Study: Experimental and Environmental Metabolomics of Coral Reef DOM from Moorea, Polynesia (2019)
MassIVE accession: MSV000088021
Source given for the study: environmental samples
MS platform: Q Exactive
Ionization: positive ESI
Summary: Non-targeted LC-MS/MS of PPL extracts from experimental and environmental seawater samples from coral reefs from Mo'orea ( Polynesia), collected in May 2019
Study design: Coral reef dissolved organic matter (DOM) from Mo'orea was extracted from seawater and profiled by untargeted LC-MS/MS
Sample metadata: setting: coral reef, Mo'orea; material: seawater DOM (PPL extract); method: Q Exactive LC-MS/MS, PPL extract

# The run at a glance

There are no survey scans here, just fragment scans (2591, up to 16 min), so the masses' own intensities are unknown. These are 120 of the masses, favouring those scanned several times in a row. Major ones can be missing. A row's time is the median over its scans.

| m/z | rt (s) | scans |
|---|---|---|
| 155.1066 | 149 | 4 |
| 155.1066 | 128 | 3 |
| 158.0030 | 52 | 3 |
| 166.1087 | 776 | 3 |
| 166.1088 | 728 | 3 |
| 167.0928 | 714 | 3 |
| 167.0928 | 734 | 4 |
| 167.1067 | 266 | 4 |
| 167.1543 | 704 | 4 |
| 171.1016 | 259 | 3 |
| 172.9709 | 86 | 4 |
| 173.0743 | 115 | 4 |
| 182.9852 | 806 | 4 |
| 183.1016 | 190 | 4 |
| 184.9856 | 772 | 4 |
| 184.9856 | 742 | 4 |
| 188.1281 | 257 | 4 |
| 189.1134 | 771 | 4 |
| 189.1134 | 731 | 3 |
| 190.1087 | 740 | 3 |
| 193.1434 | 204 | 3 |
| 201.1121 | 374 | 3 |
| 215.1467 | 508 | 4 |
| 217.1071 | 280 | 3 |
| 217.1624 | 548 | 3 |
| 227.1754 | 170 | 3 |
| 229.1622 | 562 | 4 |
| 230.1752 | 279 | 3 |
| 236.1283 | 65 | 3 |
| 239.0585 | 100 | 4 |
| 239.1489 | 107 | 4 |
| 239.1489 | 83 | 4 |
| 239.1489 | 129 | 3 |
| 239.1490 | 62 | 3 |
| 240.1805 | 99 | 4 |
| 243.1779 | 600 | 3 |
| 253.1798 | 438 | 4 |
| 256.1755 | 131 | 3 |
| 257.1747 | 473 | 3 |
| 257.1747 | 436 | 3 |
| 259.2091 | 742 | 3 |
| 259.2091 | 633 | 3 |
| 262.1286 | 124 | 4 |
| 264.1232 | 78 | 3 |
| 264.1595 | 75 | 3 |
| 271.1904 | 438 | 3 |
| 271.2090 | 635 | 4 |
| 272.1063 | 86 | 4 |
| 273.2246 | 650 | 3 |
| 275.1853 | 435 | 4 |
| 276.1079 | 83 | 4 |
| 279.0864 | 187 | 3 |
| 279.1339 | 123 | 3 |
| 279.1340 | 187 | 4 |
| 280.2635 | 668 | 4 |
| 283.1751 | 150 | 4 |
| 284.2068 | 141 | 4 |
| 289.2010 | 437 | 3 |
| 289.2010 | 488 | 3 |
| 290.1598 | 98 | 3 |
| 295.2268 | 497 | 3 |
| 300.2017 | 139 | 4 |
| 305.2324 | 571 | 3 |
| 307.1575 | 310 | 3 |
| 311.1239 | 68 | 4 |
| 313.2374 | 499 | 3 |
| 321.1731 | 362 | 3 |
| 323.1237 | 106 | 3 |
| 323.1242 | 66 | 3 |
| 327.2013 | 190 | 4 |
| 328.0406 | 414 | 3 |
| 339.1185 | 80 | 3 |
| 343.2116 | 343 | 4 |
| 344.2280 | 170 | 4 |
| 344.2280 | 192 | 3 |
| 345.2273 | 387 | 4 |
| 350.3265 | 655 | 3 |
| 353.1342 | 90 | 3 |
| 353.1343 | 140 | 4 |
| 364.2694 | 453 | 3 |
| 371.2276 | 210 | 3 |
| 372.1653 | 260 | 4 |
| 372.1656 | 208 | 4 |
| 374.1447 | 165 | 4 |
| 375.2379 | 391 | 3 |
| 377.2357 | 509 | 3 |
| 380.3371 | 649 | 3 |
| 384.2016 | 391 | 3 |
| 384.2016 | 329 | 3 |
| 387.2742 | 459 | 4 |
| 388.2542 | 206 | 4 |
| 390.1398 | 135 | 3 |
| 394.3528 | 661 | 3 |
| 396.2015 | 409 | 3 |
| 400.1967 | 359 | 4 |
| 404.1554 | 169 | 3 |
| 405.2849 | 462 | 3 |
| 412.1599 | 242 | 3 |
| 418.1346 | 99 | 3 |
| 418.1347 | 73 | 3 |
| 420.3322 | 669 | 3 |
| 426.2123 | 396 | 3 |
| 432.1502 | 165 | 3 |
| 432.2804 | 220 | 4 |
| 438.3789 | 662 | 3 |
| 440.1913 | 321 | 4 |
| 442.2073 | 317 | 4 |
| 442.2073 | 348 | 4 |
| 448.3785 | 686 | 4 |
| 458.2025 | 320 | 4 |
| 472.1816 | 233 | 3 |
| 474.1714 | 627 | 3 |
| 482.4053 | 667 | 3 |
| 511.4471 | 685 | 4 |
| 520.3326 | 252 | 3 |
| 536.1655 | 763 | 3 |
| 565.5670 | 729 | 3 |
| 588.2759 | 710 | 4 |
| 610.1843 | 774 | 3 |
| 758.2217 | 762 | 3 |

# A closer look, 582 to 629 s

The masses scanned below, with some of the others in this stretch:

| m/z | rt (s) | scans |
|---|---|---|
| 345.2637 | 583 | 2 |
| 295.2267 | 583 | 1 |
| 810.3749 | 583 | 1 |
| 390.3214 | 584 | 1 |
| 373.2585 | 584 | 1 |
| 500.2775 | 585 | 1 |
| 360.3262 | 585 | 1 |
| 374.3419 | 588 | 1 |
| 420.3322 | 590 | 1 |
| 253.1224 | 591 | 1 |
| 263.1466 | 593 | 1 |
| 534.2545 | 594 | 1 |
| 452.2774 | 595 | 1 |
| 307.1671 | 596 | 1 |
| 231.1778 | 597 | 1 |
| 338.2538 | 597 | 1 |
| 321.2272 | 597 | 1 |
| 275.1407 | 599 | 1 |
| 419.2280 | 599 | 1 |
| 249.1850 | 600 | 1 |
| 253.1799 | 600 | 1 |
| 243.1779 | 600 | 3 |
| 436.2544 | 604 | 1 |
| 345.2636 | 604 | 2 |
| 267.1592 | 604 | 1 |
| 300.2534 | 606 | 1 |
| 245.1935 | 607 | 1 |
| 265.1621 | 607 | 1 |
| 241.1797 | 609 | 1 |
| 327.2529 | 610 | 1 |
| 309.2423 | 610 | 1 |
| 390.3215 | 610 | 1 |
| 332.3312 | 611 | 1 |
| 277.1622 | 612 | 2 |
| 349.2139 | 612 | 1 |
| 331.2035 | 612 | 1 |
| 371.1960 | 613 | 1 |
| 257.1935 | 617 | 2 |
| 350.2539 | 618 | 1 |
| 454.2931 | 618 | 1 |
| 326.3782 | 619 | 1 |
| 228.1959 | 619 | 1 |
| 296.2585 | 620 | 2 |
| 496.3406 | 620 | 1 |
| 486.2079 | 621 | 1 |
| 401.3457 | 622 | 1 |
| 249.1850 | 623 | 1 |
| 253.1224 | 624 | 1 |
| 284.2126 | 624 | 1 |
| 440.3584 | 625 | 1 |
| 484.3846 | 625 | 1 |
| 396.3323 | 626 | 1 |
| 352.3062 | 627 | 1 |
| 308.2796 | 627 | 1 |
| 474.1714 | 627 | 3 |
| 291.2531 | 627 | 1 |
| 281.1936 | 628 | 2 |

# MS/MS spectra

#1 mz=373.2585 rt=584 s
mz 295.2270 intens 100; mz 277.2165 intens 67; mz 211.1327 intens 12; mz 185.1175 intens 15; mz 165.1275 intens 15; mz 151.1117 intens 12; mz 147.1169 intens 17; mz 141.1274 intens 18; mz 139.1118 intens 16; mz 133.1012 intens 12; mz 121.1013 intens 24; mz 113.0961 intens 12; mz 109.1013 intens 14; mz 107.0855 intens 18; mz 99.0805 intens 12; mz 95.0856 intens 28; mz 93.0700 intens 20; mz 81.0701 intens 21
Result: C20H37O6+; most likely C20H36O6 as [M+H]+. No structure assigned.
Peak formulas, by exact mass:
81.0701 = C6H9+
93.0700 = C7H9+
95.0856 = C7H11+
99.0805 = C6H11O+
107.0855 = C8H11+
109.1013 = C8H13+
113.0961 = C7H13O+
121.1013 = C9H13+
133.1012 = C10H13+
139.1118 = C9H15O+
141.1274 = C9H17O+
147.1169 = C11H15+
151.1117 = C10H15O+
165.1275 = C11H17O+
185.1175 = C10H17O3+ (loss of C10H20O3)
211.1327 = C12H19O3+ (loss of C8H18O3)
277.2165 = C18H29O2+
295.2270 = C18H31O3+ (loss of C2H6O3)

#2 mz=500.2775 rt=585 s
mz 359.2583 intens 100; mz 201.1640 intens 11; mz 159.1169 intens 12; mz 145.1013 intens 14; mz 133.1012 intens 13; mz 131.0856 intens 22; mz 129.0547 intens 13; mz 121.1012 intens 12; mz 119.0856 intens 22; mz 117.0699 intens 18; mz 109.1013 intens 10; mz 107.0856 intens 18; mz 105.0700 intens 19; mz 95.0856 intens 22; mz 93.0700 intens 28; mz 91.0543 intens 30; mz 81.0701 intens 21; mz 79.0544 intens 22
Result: LPE 20:5, C25H42NO7P, [M+H]+; lysophosphatidylethanolamine by its class-specific fragments. The chain is known only by its carbons and double bonds.
Peak formulas, by exact mass:
79.0544 = C6H7+
81.0701 = C6H9+
91.0543 = C7H7+
93.0700 = C7H9+
95.0856 = C7H11+
105.0700 = C8H9+
107.0856 = C8H11+
109.1013 = C8H13+
117.0699 = C9H9+
119.0856 = C9H11+
121.1012 = C9H13+
129.0547 = C6H9O3+
131.0856 = C10H11+
133.1012 = C10H13+
145.1013 = C11H13+
159.1169 = C12H15+
201.1640 = C15H21+
359.2583 = C23H35O3+ (loss of C2H8NO4P)

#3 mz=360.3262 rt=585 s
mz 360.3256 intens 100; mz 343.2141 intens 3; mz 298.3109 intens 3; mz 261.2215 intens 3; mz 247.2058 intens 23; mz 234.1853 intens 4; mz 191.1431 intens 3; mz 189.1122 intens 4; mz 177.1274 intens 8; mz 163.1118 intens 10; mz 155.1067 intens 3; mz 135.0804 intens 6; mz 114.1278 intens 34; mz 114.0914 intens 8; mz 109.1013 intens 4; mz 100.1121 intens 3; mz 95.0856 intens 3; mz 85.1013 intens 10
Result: C24H42NO+; most likely C24H41NO as [M+H]+. No structure assigned.
Peak formulas, by exact mass:
85.1013 = C6H13+
95.0856 = C7H11+
100.1121 = C6H14N+
109.1013 = C8H13+
114.0914 = C6H12NO+
114.1278 = C7H16N+
135.0804 = C9H11O+
163.1118 = C11H15O+ (loss of C13H27N)
177.1274 = C12H17O+ (loss of C12H25N)
191.1431 = C13H19O+ (loss of C11H23N)
234.1853 = C15H24NO+ (loss of C9H18)
247.2058 = C17H27O+ (loss of C7H15N)
261.2215 = C18H29O+ (loss of C6H13N)
360.3256 = precursor

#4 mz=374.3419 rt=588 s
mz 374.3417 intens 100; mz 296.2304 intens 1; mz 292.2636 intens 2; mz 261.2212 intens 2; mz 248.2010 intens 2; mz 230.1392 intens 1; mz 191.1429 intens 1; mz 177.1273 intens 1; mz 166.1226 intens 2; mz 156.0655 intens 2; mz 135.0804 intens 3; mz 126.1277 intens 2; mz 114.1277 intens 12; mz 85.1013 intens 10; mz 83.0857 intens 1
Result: C25H44NO+; most likely C25H43NO as [M+H]+. No structure assigned. Likely class: Benzene and substituted derivatives.
Peak formulas, by exact mass:
83.0857 = C6H11+
85.1013 = C6H13+
114.1277 = C7H16N+
126.1277 = C8H16N+
135.0804 = C9H11O+
166.1226 = C10H16NO+
177.1273 = C12H17O+ (loss of C13H27N)
191.1429 = C13H19O+ (loss of C12H25N)
248.2010 = C16H26NO+ (loss of C9H18)
261.2212 = C18H29O+ (loss of C7H15N)
292.2636 = C19H34NO+ (loss of C6H10)
374.3417 = precursor

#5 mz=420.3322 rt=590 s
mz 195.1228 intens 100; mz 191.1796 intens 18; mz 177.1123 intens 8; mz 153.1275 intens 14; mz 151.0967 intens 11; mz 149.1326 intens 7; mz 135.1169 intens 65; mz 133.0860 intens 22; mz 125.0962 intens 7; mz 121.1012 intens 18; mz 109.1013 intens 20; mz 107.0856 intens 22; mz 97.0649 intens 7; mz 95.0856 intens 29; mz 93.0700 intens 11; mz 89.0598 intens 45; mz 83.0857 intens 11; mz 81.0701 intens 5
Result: C22H46NO6+; most likely C22H42O6 as [M+NH4]+. No structure assigned.
Peak formulas, by exact mass:
81.0701 = C6H9+
83.0857 = C6H11+
93.0700 = C7H9+
95.0856 = C7H11+
97.0649 = C6H9O+
107.0856 = C8H11+
109.1013 = C8H13+
121.1012 = C9H13+
125.0962 = C8H13O+
135.1169 = C10H15+
149.1326 = C11H17+
151.0967 = C6H15O4+
153.1275 = C10H17O+
191.1796 = C14H23+
195.1228 = C8H19O5+

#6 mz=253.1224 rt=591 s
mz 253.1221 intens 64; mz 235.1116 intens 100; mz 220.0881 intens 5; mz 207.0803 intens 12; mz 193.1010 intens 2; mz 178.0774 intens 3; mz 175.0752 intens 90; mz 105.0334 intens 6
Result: C17H17O2+; most likely C17H16O2 as [M+H]+. No structure assigned.
Peak formulas, by exact mass:
105.0334 = C7H5O+ (loss of C10H12O)
175.0752 = C11H11O2+ (loss of C6H6)
207.0803 = C15H11O+ (loss of C2H6O)
235.1116 = C17H15O+ (loss of H2O)
253.1221 = precursor

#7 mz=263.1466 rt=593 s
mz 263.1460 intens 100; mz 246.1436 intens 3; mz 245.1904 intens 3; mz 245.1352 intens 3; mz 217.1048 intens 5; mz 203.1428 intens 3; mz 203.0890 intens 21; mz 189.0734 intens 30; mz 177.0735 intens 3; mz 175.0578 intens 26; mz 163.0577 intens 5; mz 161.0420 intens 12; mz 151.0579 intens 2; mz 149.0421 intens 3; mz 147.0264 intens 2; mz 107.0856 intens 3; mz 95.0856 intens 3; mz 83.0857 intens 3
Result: C16H23OS+; most likely C16H22OS as [M+H]+. No structure assigned.
Structure candidates for C16H22OS [M+H]+, most likely first:
11% CC1(C)CCCC2(C)c3ccccc3S(=O)CC12 (in silico)
89% something else
Peak formulas, by exact mass:
83.0857 = C6H11+ (loss of C10H12OS)
95.0856 = C7H11+ (loss of C9H12OS)
107.0856 = C8H11+ (loss of C8H12OS)
147.0264 = C9H7S+ (loss of C7H16O)
149.0421 = C9H9S+ (loss of C7H14O)
151.0579 = C9H11S+ (loss of C7H12O)
161.0420 = C10H9S+ (loss of C6H14O)
163.0577 = C10H11S+ (loss of C6H12O)
175.0578 = C11H11S+ (loss of C5H12O)
177.0735 = C11H13S+ (loss of C5H10O)
189.0734 = C12H13S+ (loss of C4H10O)
203.0890 = C13H15S+ (loss of C3H8O)
203.1428 = C14H19O+ (loss of C2H4S)
217.1048 = C14H17S+ (loss of C2H6O)
245.1352 = C16H21S+ (loss of H2O)
263.1460 = precursor

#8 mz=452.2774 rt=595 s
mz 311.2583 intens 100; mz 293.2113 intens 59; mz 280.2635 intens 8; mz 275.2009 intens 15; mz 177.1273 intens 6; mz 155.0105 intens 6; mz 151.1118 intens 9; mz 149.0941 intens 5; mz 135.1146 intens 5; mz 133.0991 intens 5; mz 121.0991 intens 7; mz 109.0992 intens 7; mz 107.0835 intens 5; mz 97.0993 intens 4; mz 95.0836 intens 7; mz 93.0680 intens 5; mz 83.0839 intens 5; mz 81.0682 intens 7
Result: Fragments are those of a lysophosphatidylethanolamine. Mass fits LPE 16:1, C21H42NO7P, as [M+H]+. The chain is known only by its carbons and double bonds.
Peak formulas, by exact mass:
151.1118 = C10H15O+
155.0105 = C3H8O5P+
177.1273 = C12H17O+
275.2009 = C18H27O2+
280.2635 = C18H34NO+ (loss of C3H9O6P)
293.2113 = C18H29O3+
311.2583 = C19H35O3+ (loss of C2H8NO4P)

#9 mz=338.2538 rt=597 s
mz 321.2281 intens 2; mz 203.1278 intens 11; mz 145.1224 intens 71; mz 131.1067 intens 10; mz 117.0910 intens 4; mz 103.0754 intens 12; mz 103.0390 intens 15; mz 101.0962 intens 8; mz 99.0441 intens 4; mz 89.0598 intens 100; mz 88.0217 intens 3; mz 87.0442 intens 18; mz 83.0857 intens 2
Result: C16H36NO6+; most likely C16H32O6 as [M+NH4]+. No structure assigned.
Structure candidates for C16H32O6 [M+NH4]+, most likely first:
46% 2-(2-butoxyethoxy)ethyl 2-(2-butoxyethoxy)acetate, CCCCOCCOCCOC(=O)COCCOCCCC
54% something else
Peak formulas, by exact mass:
87.0442 = C4H7O2+
89.0598 = C4H9O2+
101.0962 = C6H13O+
103.0390 = C4H7O3+
103.0754 = C5H11O2+
131.1067 = C7H15O2+
145.1224 = C8H17O2+ (loss of C8H19NO4)

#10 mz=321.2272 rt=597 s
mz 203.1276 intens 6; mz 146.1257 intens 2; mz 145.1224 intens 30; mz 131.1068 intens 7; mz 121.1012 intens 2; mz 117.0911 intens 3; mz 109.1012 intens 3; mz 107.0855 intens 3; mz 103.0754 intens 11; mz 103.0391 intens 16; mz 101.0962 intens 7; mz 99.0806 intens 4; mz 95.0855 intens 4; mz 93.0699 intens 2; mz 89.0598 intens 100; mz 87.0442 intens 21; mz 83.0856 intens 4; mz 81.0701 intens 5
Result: Comes out with scan 9, and the two masses fit one molecule, C16H32O6, as [M+NH4]+ there and [M+H]+ here. That would make the ion C16H33O6+.
Peak formulas, by exact mass:
81.0701 = C6H9+
87.0442 = C4H7O2+
89.0598 = C4H9O2+
95.0855 = C7H11+
99.0806 = C6H11O+
101.0962 = C6H13O+
103.0391 = C4H7O3+
103.0754 = C5H11O2+
131.1068 = C7H15O2+ (loss of C9H18O4)
145.1224 = C8H17O2+ (loss of C8H16O4)
203.1276 = C10H19O4+ (loss of C6H14O2)

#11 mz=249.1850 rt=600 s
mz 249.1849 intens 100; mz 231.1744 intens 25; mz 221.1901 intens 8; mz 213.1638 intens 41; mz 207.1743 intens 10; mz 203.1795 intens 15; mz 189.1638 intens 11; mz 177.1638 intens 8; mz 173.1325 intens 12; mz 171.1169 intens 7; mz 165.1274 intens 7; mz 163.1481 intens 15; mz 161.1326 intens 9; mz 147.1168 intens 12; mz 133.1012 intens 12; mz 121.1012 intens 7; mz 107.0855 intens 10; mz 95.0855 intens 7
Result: Composition C16H25O2+; not identified further.
Peak formulas, by exact mass:
95.0855 = C7H11+ (loss of C9H14O2)
107.0855 = C8H11+ (loss of C8H14O2)
121.1012 = C9H13+ (loss of C7H12O2)
133.1012 = C10H13+ (loss of C6H12O2)
147.1168 = C11H15+ (loss of C5H10O2)
161.1326 = C12H17+ (loss of C4H8O2)
163.1481 = C12H19+ (loss of C4H6O2)
165.1274 = C11H17O+ (loss of C5H8O)
171.1169 = C13H15+
173.1325 = C13H17+ (loss of C3H8O2)
177.1638 = C13H21+ (loss of C3H4O2)
189.1638 = C14H21+ (loss of C2H4O2)
203.1795 = C15H23+ (loss of CH2O2)
207.1743 = C14H23O+ (loss of C2H2O)
213.1638 = C16H21+ (loss of 2 H2O)
221.1901 = C15H25O+ (loss of CO)
231.1744 = C16H23O+ (loss of H2O)
249.1849 = precursor

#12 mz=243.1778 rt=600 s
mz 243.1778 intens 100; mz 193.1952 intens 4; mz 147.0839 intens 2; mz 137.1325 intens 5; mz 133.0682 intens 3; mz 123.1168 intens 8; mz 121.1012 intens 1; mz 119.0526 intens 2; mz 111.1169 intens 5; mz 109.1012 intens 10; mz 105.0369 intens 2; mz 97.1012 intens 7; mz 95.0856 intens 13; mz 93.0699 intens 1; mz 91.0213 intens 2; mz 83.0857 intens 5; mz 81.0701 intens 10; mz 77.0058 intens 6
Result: Composition C14H27OS+; not identified further.
Peak formulas, by exact mass:
77.0058 = C2H5OS+ (loss of C12H22)
81.0701 = C6H9+ (loss of C8H18OS)
83.0857 = C6H11+ (loss of C8H16OS)
91.0213 = C3H7OS+ (loss of C11H20)
93.0699 = C7H9+
95.0856 = C7H11+ (loss of C7H16OS)
97.1012 = C7H13+ (loss of C7H14OS)
105.0369 = C4H9OS+ (loss of C10H18)
109.1012 = C8H13+ (loss of C6H14OS)
111.1169 = C8H15+ (loss of C6H12OS)
119.0526 = C5H11OS+ (loss of C9H16)
121.1012 = C9H13+
123.1168 = C9H15+ (loss of C5H12OS)
133.0682 = C6H13OS+ (loss of C8H14)
137.1325 = C10H17+ (loss of C4H10OS)
147.0839 = C7H15OS+ (loss of C7H12)
193.1952 = C14H25+ (loss of H2OS)
243.1778 = precursor

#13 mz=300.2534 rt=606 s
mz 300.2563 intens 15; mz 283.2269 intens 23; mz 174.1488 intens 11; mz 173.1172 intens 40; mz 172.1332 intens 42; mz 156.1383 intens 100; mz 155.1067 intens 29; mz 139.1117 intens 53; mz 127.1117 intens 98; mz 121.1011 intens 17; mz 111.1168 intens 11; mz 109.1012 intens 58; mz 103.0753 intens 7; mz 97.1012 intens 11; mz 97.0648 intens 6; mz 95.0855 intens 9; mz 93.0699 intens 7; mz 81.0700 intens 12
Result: Composition C17H34NO3+; not identified further.
Peak formulas, by exact mass:
81.0700 = C6H9+
93.0699 = C7H9+
95.0855 = C7H11+
97.0648 = C6H9O+
97.1012 = C7H13+
103.0753 = C5H11O2+ (loss of C12H23NO)
109.1012 = C8H13+ (loss of C9H21NO3)
111.1168 = C8H15+ (loss of C9H19NO3)
121.1011 = C9H13+
127.1117 = C8H15O+ (loss of C9H19NO2)
139.1117 = C9H15O+ (loss of C8H19NO2)
155.1067 = C9H15O2+ (loss of C8H19NO)
156.1383 = C9H18NO+ (loss of C8H16O2)
172.1332 = C9H18NO2+ (loss of C8H16O)
173.1172 = C9H17O3+ (loss of C8H17N)
174.1488 = C9H20NO2+ (loss of C8H14O)
283.2269 = C17H31O3+ (loss of NH3)
300.2563 = precursor

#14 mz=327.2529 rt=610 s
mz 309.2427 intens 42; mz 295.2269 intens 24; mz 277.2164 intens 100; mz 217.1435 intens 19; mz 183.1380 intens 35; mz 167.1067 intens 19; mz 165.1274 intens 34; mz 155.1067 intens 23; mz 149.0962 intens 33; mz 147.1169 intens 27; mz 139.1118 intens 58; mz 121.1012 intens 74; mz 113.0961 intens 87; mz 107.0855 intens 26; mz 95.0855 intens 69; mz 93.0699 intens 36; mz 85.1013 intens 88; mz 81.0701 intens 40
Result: Composition C19H35O4+; not identified further. Likely class: Fatty Acyls.
Peak formulas, by exact mass:
81.0701 = C6H9+
85.1013 = C6H13+
93.0699 = C7H9+
95.0855 = C7H11+
107.0855 = C8H11+
113.0961 = C7H13O+
121.1012 = C9H13+
139.1118 = C9H15O+ (loss of C10H20O3)
147.1169 = C11H15+
149.0962 = C10H13O+
155.1067 = C9H15O2+ (loss of C10H20O2)
165.1274 = C11H17O+ (loss of C8H18O3)
167.1067 = C10H15O2+ (loss of C9H20O2)
183.1380 = C11H19O2+ (loss of C8H16O2)
217.1435 = C11H21O4+ (loss of C8H14)
277.2164 = C18H29O2+
295.2269 = C18H31O3+ (loss of CH4O)
309.2427 = C19H33O3+ (loss of H2O)

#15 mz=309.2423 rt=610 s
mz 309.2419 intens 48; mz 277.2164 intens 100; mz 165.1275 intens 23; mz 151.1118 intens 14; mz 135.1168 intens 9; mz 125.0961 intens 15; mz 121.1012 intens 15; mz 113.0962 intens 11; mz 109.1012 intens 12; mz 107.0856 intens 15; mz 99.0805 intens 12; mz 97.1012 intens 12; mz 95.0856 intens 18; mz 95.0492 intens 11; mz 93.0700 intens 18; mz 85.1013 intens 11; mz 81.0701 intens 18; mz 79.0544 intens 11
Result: Composition C19H33O3+; not identified further. Likely class: Fatty Acyls.
Peak formulas, by exact mass:
79.0544 = C6H7+
81.0701 = C6H9+
85.1013 = C6H13+
93.0700 = C7H9+
95.0492 = C6H7O+
95.0856 = C7H11+
97.1012 = C7H13+
99.0805 = C6H11O+
107.0856 = C8H11+
109.1012 = C8H13+
113.0962 = C7H13O+ (loss of C12H20O2)
121.1012 = C9H13+ (loss of C10H20O3)
125.0961 = C8H13O+ (loss of C11H20O2)
135.1168 = C10H15+ (loss of C9H18O3)
151.1118 = C10H15O+ (loss of C9H18O2)
165.1275 = C11H17O+ (loss of C8H16O2)
277.2164 = C18H29O2+ (loss of CH4O)
309.2419 = precursor

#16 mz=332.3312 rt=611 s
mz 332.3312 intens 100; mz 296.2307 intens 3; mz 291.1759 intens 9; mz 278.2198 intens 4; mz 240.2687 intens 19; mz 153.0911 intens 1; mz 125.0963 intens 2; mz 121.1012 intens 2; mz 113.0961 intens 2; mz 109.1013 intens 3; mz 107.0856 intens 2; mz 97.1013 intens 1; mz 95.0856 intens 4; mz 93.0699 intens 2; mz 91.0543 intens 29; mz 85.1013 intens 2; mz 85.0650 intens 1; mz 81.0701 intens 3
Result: Composition C23H42N+; not identified further. Likely class: Benzene and substituted derivatives.
Peak formulas, by exact mass:
81.0701 = C6H9+
85.1013 = C6H13+
91.0543 = C7H7+
93.0699 = C7H9+
95.0856 = C7H11+
97.1013 = C7H13+
107.0856 = C8H11+
109.1013 = C8H13+
121.1012 = C9H13+
240.2687 = C16H34N+ (loss of C7H8)
332.3312 = precursor

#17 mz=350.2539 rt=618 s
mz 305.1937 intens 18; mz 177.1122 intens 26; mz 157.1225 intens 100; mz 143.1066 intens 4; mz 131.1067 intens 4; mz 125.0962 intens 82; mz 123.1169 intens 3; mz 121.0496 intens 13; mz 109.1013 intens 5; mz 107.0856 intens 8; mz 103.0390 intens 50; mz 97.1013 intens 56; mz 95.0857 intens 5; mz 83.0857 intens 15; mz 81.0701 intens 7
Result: Composition C17H36NO6+; not identified further.
Peak formulas, by exact mass:
81.0701 = C6H9+
83.0857 = C6H11+
95.0857 = C7H11+
97.1013 = C7H13+
103.0390 = C4H7O3+
107.0856 = C8H11+
109.1013 = C8H13+
121.0496 = C4H9O4+
125.0962 = C8H13O+
157.1225 = C9H17O2+ (loss of C8H19NO4)
177.1122 = C8H17O4+ (loss of C9H19NO2)

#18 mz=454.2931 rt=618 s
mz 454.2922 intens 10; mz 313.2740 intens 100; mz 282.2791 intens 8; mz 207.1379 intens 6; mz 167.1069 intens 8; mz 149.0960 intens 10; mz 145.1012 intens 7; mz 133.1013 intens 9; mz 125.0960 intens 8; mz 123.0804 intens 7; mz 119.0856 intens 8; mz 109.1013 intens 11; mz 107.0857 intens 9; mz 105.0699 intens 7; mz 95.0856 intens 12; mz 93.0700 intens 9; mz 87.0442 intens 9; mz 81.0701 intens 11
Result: Fragments are those of a lysophosphatidylethanolamine. Mass fits LPE 16:0, C21H44NO7P, as [M+H]+.
Peak formulas, by exact mass:
81.0701 = C6H9+
87.0442 = C4H7O2+
93.0700 = C7H9+
95.0856 = C7H11+
105.0699 = C8H9+
107.0857 = C8H11+
109.1013 = C8H13+
119.0856 = C9H11+
123.0804 = C8H11O+
125.0960 = C8H13O+
133.1013 = C10H13+
145.1012 = C11H13+
149.0960 = C10H13O+
167.1069 = C10H15O2+
207.1379 = C13H19O2+
282.2791 = C18H36NO+ (loss of C3H9O6P)
313.2740 = C19H37O3+ (loss of C2H8NO4P)
454.2922 = precursor

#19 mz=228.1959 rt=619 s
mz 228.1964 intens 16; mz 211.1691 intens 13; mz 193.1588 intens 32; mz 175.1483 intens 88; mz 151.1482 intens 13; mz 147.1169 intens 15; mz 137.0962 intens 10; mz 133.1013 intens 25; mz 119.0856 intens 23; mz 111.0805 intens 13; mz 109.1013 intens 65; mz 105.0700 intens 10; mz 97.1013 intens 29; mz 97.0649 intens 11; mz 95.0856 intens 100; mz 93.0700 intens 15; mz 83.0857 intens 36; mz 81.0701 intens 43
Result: Composition C13H26NO2+; not identified further. Likely class: Fatty Acyls.
Peak formulas, by exact mass:
81.0701 = C6H9+ (loss of C7H17NO2)
83.0857 = C6H11+ (loss of C7H15NO2)
93.0700 = C7H9+
95.0856 = C7H11+ (loss of C6H15NO2)
97.0649 = C6H9O+ (loss of C7H17NO)
97.1013 = C7H13+ (loss of C6H13NO2)
105.0700 = C8H9+
109.1013 = C8H13+ (loss of C5H13NO2)
111.0805 = C7H11O+ (loss of C6H15NO)
119.0856 = C9H11+
133.1013 = C10H13+
147.1169 = C11H15+
151.1482 = C11H19+ (loss of C2H7NO2)
175.1483 = C13H19+ (loss of 2 H2O + NH3)
193.1588 = C13H21O+ (loss of H2O + NH3)
211.1691 = C13H23O2+ (loss of NH3)
228.1964 = precursor

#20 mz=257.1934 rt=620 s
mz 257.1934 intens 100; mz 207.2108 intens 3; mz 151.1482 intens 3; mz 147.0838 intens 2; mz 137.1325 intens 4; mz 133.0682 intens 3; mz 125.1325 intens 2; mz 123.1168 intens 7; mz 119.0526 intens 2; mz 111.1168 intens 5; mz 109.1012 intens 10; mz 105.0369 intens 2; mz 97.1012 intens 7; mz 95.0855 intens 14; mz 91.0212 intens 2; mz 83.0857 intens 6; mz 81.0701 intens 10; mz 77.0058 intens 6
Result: C15H29OS+; most likely C15H28OS as [M+H]+. No structure assigned.
Peak formulas, by exact mass:
77.0058 = C2H5OS+ (loss of C13H24)
81.0701 = C6H9+ (loss of C9H20OS)
83.0857 = C6H11+ (loss of C9H18OS)
91.0212 = C3H7OS+ (loss of C12H22)
95.0855 = C7H11+ (loss of C8H18OS)
97.1012 = C7H13+ (loss of C8H16OS)
105.0369 = C4H9OS+ (loss of C11H20)
109.1012 = C8H13+ (loss of C7H16OS)
111.1168 = C8H15+ (loss of C7H14OS)
119.0526 = C5H11OS+ (loss of C10H18)
123.1168 = C9H15+ (loss of C6H14OS)
125.1325 = C9H17+ (loss of C6H12OS)
133.0682 = C6H13OS+ (loss of C9H16)
137.1325 = C10H17+ (loss of C5H12OS)
147.0838 = C7H15OS+ (loss of C8H14)
151.1482 = C11H19+ (loss of C4H10OS)
207.2108 = C15H27+ (loss of H2OS)
257.1934 = precursor

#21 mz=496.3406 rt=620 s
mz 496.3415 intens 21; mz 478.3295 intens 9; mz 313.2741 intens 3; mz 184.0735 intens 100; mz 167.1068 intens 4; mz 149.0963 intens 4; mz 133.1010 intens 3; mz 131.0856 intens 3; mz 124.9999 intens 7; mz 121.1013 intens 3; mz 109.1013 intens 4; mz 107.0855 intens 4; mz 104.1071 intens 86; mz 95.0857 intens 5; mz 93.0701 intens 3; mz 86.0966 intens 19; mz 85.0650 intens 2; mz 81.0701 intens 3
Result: lysophosphatidylcholine; LPC 16:0; C24H50NO7P; [M+H]+.
Peak formulas, by exact mass:
86.0966 = C5H12N+
95.0857 = C7H11+
104.1071 = C5H14NO+
124.9999 = C2H6O4P+
149.0963 = C10H13O+
184.0735 = C5H15NO4P+
478.3295 = C24H49NO6P+ (loss of H2O)
496.3415 = precursor

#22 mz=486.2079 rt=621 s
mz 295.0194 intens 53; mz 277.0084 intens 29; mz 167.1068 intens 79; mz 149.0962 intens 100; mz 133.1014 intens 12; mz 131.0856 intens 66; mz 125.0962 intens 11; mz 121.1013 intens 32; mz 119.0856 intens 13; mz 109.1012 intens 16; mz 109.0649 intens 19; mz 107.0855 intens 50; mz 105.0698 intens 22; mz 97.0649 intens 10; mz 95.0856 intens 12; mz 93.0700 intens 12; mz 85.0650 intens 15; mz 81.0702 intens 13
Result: By mass alone: 167.1068 C10H15O2+, 149.0962 C10H13O+, 133.1014 C10H13+, 131.0856 C10H11+, 125.0962 C8H13O+, 121.1013 C9H13+, 119.0856 C9H11+, 109.1012 C8H13+, 109.0649 C7H9O+, 107.0855 C8H11+, 105.0698 C8H9+, 97.0649 C6H9O+, 95.0856 C7H11+, 93.0700 C7H9+, 85.0650 C5H9O+, 81.0702 C6H9+. No confident formula. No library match.

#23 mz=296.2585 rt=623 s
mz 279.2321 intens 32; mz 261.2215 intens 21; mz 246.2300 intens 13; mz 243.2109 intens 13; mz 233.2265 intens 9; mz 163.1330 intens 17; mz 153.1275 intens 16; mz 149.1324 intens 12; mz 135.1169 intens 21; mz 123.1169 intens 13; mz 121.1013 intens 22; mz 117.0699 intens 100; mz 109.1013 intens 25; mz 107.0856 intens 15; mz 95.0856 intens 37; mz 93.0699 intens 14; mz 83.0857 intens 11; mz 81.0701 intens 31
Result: Composition C18H34NO2+; not identified further.
Peak formulas, by exact mass:
81.0701 = C6H9+
83.0857 = C6H11+
93.0699 = C7H9+
95.0856 = C7H11+
107.0856 = C8H11+ (loss of C10H23NO2)
109.1013 = C8H13+ (loss of C10H21NO2)
117.0699 = C9H9+
121.1013 = C9H13+ (loss of C9H21NO2)
123.1169 = C9H15+ (loss of C9H19NO2)
135.1169 = C10H15+ (loss of C8H19NO2)
149.1324 = C11H17+ (loss of C7H17NO2)
153.1275 = C10H17O+ (loss of C8H17NO)
233.2265 = C17H29+ (loss of CH5NO2)
243.2109 = C18H27+ (loss of 2 H2O + NH3)
261.2215 = C18H29O+ (loss of H2O + NH3)
279.2321 = C18H31O2+ (loss of NH3)

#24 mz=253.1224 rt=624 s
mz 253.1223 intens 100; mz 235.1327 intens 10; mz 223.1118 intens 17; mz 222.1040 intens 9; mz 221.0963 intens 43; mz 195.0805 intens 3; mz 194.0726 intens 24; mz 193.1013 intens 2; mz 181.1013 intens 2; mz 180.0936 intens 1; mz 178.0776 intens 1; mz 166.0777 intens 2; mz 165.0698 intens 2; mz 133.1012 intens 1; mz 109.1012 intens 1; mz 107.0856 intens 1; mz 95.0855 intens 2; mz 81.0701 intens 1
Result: Composition C17H17O2+; not identified further.
Peak formulas, by exact mass:
165.0698 = C13H9+ (loss of C4H8O2)
181.1013 = C14H13+ (loss of C3H4O2)
194.0726 = C14H10O+•
195.0805 = C14H11O+ (loss of C3H6O)
221.0963 = C16H13O+ (loss of CH4O)
222.1040 = C16H14O+•
223.1118 = C16H15O+ (loss of CH2O)
253.1223 = precursor

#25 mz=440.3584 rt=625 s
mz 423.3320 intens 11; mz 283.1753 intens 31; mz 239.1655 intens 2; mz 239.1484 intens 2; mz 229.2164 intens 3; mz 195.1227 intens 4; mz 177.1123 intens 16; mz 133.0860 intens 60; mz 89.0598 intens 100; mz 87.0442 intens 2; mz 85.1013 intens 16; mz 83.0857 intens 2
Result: C22H50NO7+; most likely C22H46O7 as [M+NH4]+. No structure assigned. Likely class: Organooxygen compounds.
Structure candidates for C22H46O7 [M+NH4]+, most likely first:
45% CCCCCCCCCCOCCOCCOCCOCCOCCOCCO
6% CC(C)CCCCCCCOCCOCCOCCOCCOCCOCCO
49% something else
Peak formulas, by exact mass:
85.1013 = C6H13+
89.0598 = C4H9O2+
133.0860 = C6H13O3+
177.1123 = C8H17O4+
283.1753 = C12H27O7+ (loss of C10H23N)
423.3320 = C22H47O7+ (loss of NH3)

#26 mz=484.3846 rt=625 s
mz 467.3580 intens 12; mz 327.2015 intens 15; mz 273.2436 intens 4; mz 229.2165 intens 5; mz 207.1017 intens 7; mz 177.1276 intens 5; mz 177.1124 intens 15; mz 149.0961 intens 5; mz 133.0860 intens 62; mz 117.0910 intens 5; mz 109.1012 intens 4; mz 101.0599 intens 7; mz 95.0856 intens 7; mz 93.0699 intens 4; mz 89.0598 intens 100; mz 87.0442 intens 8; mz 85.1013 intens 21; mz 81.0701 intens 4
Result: C24H54NO8+; most likely C24H50O8 as [M+NH4]+. No structure assigned. Likely class: Organooxygen compounds.
Structure candidates for C24H50O8 [M+NH4]+, most likely first:
50% CCCCCCCCCCOCCOCCOCCOCCOCCOCCOCCO
50% something else
Peak formulas, by exact mass:
81.0701 = C6H9+
85.1013 = C6H13+
87.0442 = C4H7O2+
89.0598 = C4H9O2+
93.0699 = C7H9+
95.0856 = C7H11+
101.0599 = C5H9O2+
109.1012 = C8H13+
117.0910 = C6H13O2+
133.0860 = C6H13O3+
149.0961 = C10H13O+
177.1124 = C8H17O4+
177.1276 = C12H17O+
207.1017 = C12H15O3+
229.2165 = C14H29O2+
327.2015 = C14H31O8+ (loss of C10H23N)
467.3580 = C24H51O8+ (loss of NH3)

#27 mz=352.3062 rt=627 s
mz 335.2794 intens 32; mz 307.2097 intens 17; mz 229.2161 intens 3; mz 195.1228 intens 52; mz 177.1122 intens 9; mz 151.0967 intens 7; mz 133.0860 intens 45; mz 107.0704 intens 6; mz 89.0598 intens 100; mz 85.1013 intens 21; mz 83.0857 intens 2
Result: C18H42NO5+; most likely C18H38O5 as [M+NH4]+. No structure assigned. Likely class: Organooxygen compounds.
Structure candidates for C18H38O5 [M+NH4]+, most likely first:
37% 2-[2-[2-(2-decoxyethoxy)ethoxy]ethoxy]ethanol, CCCCCCCCCCOCCOCCOCCOCCO
5% 2-[2-[2-[2-(8-methylnonoxy)ethoxy]ethoxy]ethoxy]ethanol, CC(C)CCCCCCCOCCOCCOCCOCCO
58% something else
Peak formulas, by exact mass:
85.1013 = C6H13+
107.0704 = C4H11O3+
151.0967 = C6H15O4+
195.1228 = C8H19O5+ (loss of C10H23N)
335.2794 = C18H39O5+ (loss of NH3)

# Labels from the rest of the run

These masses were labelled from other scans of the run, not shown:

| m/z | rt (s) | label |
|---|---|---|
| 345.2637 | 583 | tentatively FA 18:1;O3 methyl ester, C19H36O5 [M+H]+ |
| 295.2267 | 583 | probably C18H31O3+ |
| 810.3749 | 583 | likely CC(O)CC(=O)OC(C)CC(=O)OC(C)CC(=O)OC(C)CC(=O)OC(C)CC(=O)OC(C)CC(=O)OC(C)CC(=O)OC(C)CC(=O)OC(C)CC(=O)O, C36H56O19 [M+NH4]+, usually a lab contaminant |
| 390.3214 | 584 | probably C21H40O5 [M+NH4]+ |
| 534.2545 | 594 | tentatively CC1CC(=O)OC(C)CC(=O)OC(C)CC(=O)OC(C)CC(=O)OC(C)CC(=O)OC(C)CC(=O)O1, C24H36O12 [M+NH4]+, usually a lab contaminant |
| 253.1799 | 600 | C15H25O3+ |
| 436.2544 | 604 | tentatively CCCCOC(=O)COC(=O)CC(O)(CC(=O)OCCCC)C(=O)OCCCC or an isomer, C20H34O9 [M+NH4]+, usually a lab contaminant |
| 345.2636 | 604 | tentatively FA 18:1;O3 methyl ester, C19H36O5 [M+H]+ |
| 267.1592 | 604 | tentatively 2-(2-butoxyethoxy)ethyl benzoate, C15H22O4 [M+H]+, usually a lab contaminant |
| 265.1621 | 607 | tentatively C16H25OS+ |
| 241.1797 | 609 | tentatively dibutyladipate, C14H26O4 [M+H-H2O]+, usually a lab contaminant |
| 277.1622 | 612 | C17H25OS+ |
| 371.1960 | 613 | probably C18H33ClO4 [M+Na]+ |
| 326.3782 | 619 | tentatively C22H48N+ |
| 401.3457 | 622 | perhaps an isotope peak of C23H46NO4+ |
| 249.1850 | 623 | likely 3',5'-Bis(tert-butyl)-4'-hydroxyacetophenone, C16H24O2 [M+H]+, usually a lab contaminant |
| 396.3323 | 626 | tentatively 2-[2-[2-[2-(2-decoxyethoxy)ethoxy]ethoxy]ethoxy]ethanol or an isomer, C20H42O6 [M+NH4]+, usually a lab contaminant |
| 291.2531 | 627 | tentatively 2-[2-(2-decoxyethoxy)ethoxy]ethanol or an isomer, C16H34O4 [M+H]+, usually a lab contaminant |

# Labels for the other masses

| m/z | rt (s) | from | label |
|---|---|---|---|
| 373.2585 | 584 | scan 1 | probably C20H36O6 [M+H]+ |
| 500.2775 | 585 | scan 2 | LPE 20:5, C25H42NO7P [M+H]+ |
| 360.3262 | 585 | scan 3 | probably C24H41NO [M+H]+ |
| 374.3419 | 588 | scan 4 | probably C25H43NO [M+H]+ |
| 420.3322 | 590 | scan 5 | probably C22H42O6 [M+NH4]+ |
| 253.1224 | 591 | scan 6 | probably C17H16O2 [M+H]+ |
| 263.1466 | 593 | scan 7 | probably C16H22OS [M+H]+ |
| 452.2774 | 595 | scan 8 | LPE 16:1, C21H42NO7P [M+H]+ |
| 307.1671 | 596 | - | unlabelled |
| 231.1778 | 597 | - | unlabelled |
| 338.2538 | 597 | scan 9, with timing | probably [M+NH4]+ of the molecule that gives 321.2272 (C16H32O6) |
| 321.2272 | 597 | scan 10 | probably C16H32O6 [M+H]+ |
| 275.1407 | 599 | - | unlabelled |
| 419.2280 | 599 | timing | probably [M+H]+ of the molecule that gives 436.2544 (C20H34O9), usually a lab contaminant |
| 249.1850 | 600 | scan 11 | C16H25O2+ |
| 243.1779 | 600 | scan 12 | C14H27OS+ |
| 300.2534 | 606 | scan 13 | C17H34NO3+ |
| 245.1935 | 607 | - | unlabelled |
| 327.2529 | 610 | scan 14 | C19H35O4+ |
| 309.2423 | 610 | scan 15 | C19H33O3+ |
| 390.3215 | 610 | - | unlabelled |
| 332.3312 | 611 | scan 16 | C23H42N+ |
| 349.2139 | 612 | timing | probably [M+H]+ of the molecule that gives 371.1960 (C18H33ClO4) |
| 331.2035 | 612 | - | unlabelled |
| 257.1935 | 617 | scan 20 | probably C15H28OS [M+H]+ |
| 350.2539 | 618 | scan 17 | C17H36NO6+ |
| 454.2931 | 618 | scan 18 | LPE 16:0, C21H44NO7P [M+H]+ |
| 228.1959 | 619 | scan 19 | C13H26NO2+ |
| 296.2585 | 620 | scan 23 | C18H34NO2+ |
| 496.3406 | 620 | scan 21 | LPC 16:0, C24H50NO7P [M+H]+ |
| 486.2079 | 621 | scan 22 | unlabelled |
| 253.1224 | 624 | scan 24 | C17H17O2+ |
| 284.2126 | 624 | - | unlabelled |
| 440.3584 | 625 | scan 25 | probably C22H46O7 [M+NH4]+, in a PEG-type series, so probably a contaminant |
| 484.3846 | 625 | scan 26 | probably C24H50O8 [M+NH4]+, in a PEG-type series, so probably a contaminant |
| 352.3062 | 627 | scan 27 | probably C18H38O5 [M+NH4]+, in a PEG-type series, so probably a contaminant |
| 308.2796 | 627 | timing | probably [M+NH4]+ of the molecule that gives 291.2531 (tentatively 2-[2-(2-decoxyethoxy)ethoxy]ethanol or an isomer), usually a lab contaminant |
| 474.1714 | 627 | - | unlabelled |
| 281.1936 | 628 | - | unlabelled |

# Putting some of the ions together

- At 597 s, 2 masses probably come from one molecule, C16H32O6: 321.2272 [M+H]+ and 338.2538 [M+NH4]+.
- At 604 s, 2 masses probably come from one molecule, tentatively CCCCOC(=O)COC(=O)CC(O)(CC(=O)OCCCC)C(=O)OCCCC or an isomer (C20H34O9), usually a lab contaminant: 436.2544 [M+NH4]+ and 419.2280 [M+H]+.
- At 613 s, 2 masses probably come from one molecule, C18H33ClO4: 371.1960 [M+Na]+ and 349.2139 [M+H]+.
- At 627 s, 2 masses probably come from one molecule, tentatively 2-[2-(2-decoxyethoxy)ethoxy]ethanol or an isomer (C16H34O4), usually a lab contaminant: 291.2531 [M+H]+ and 308.2796 [M+NH4]+.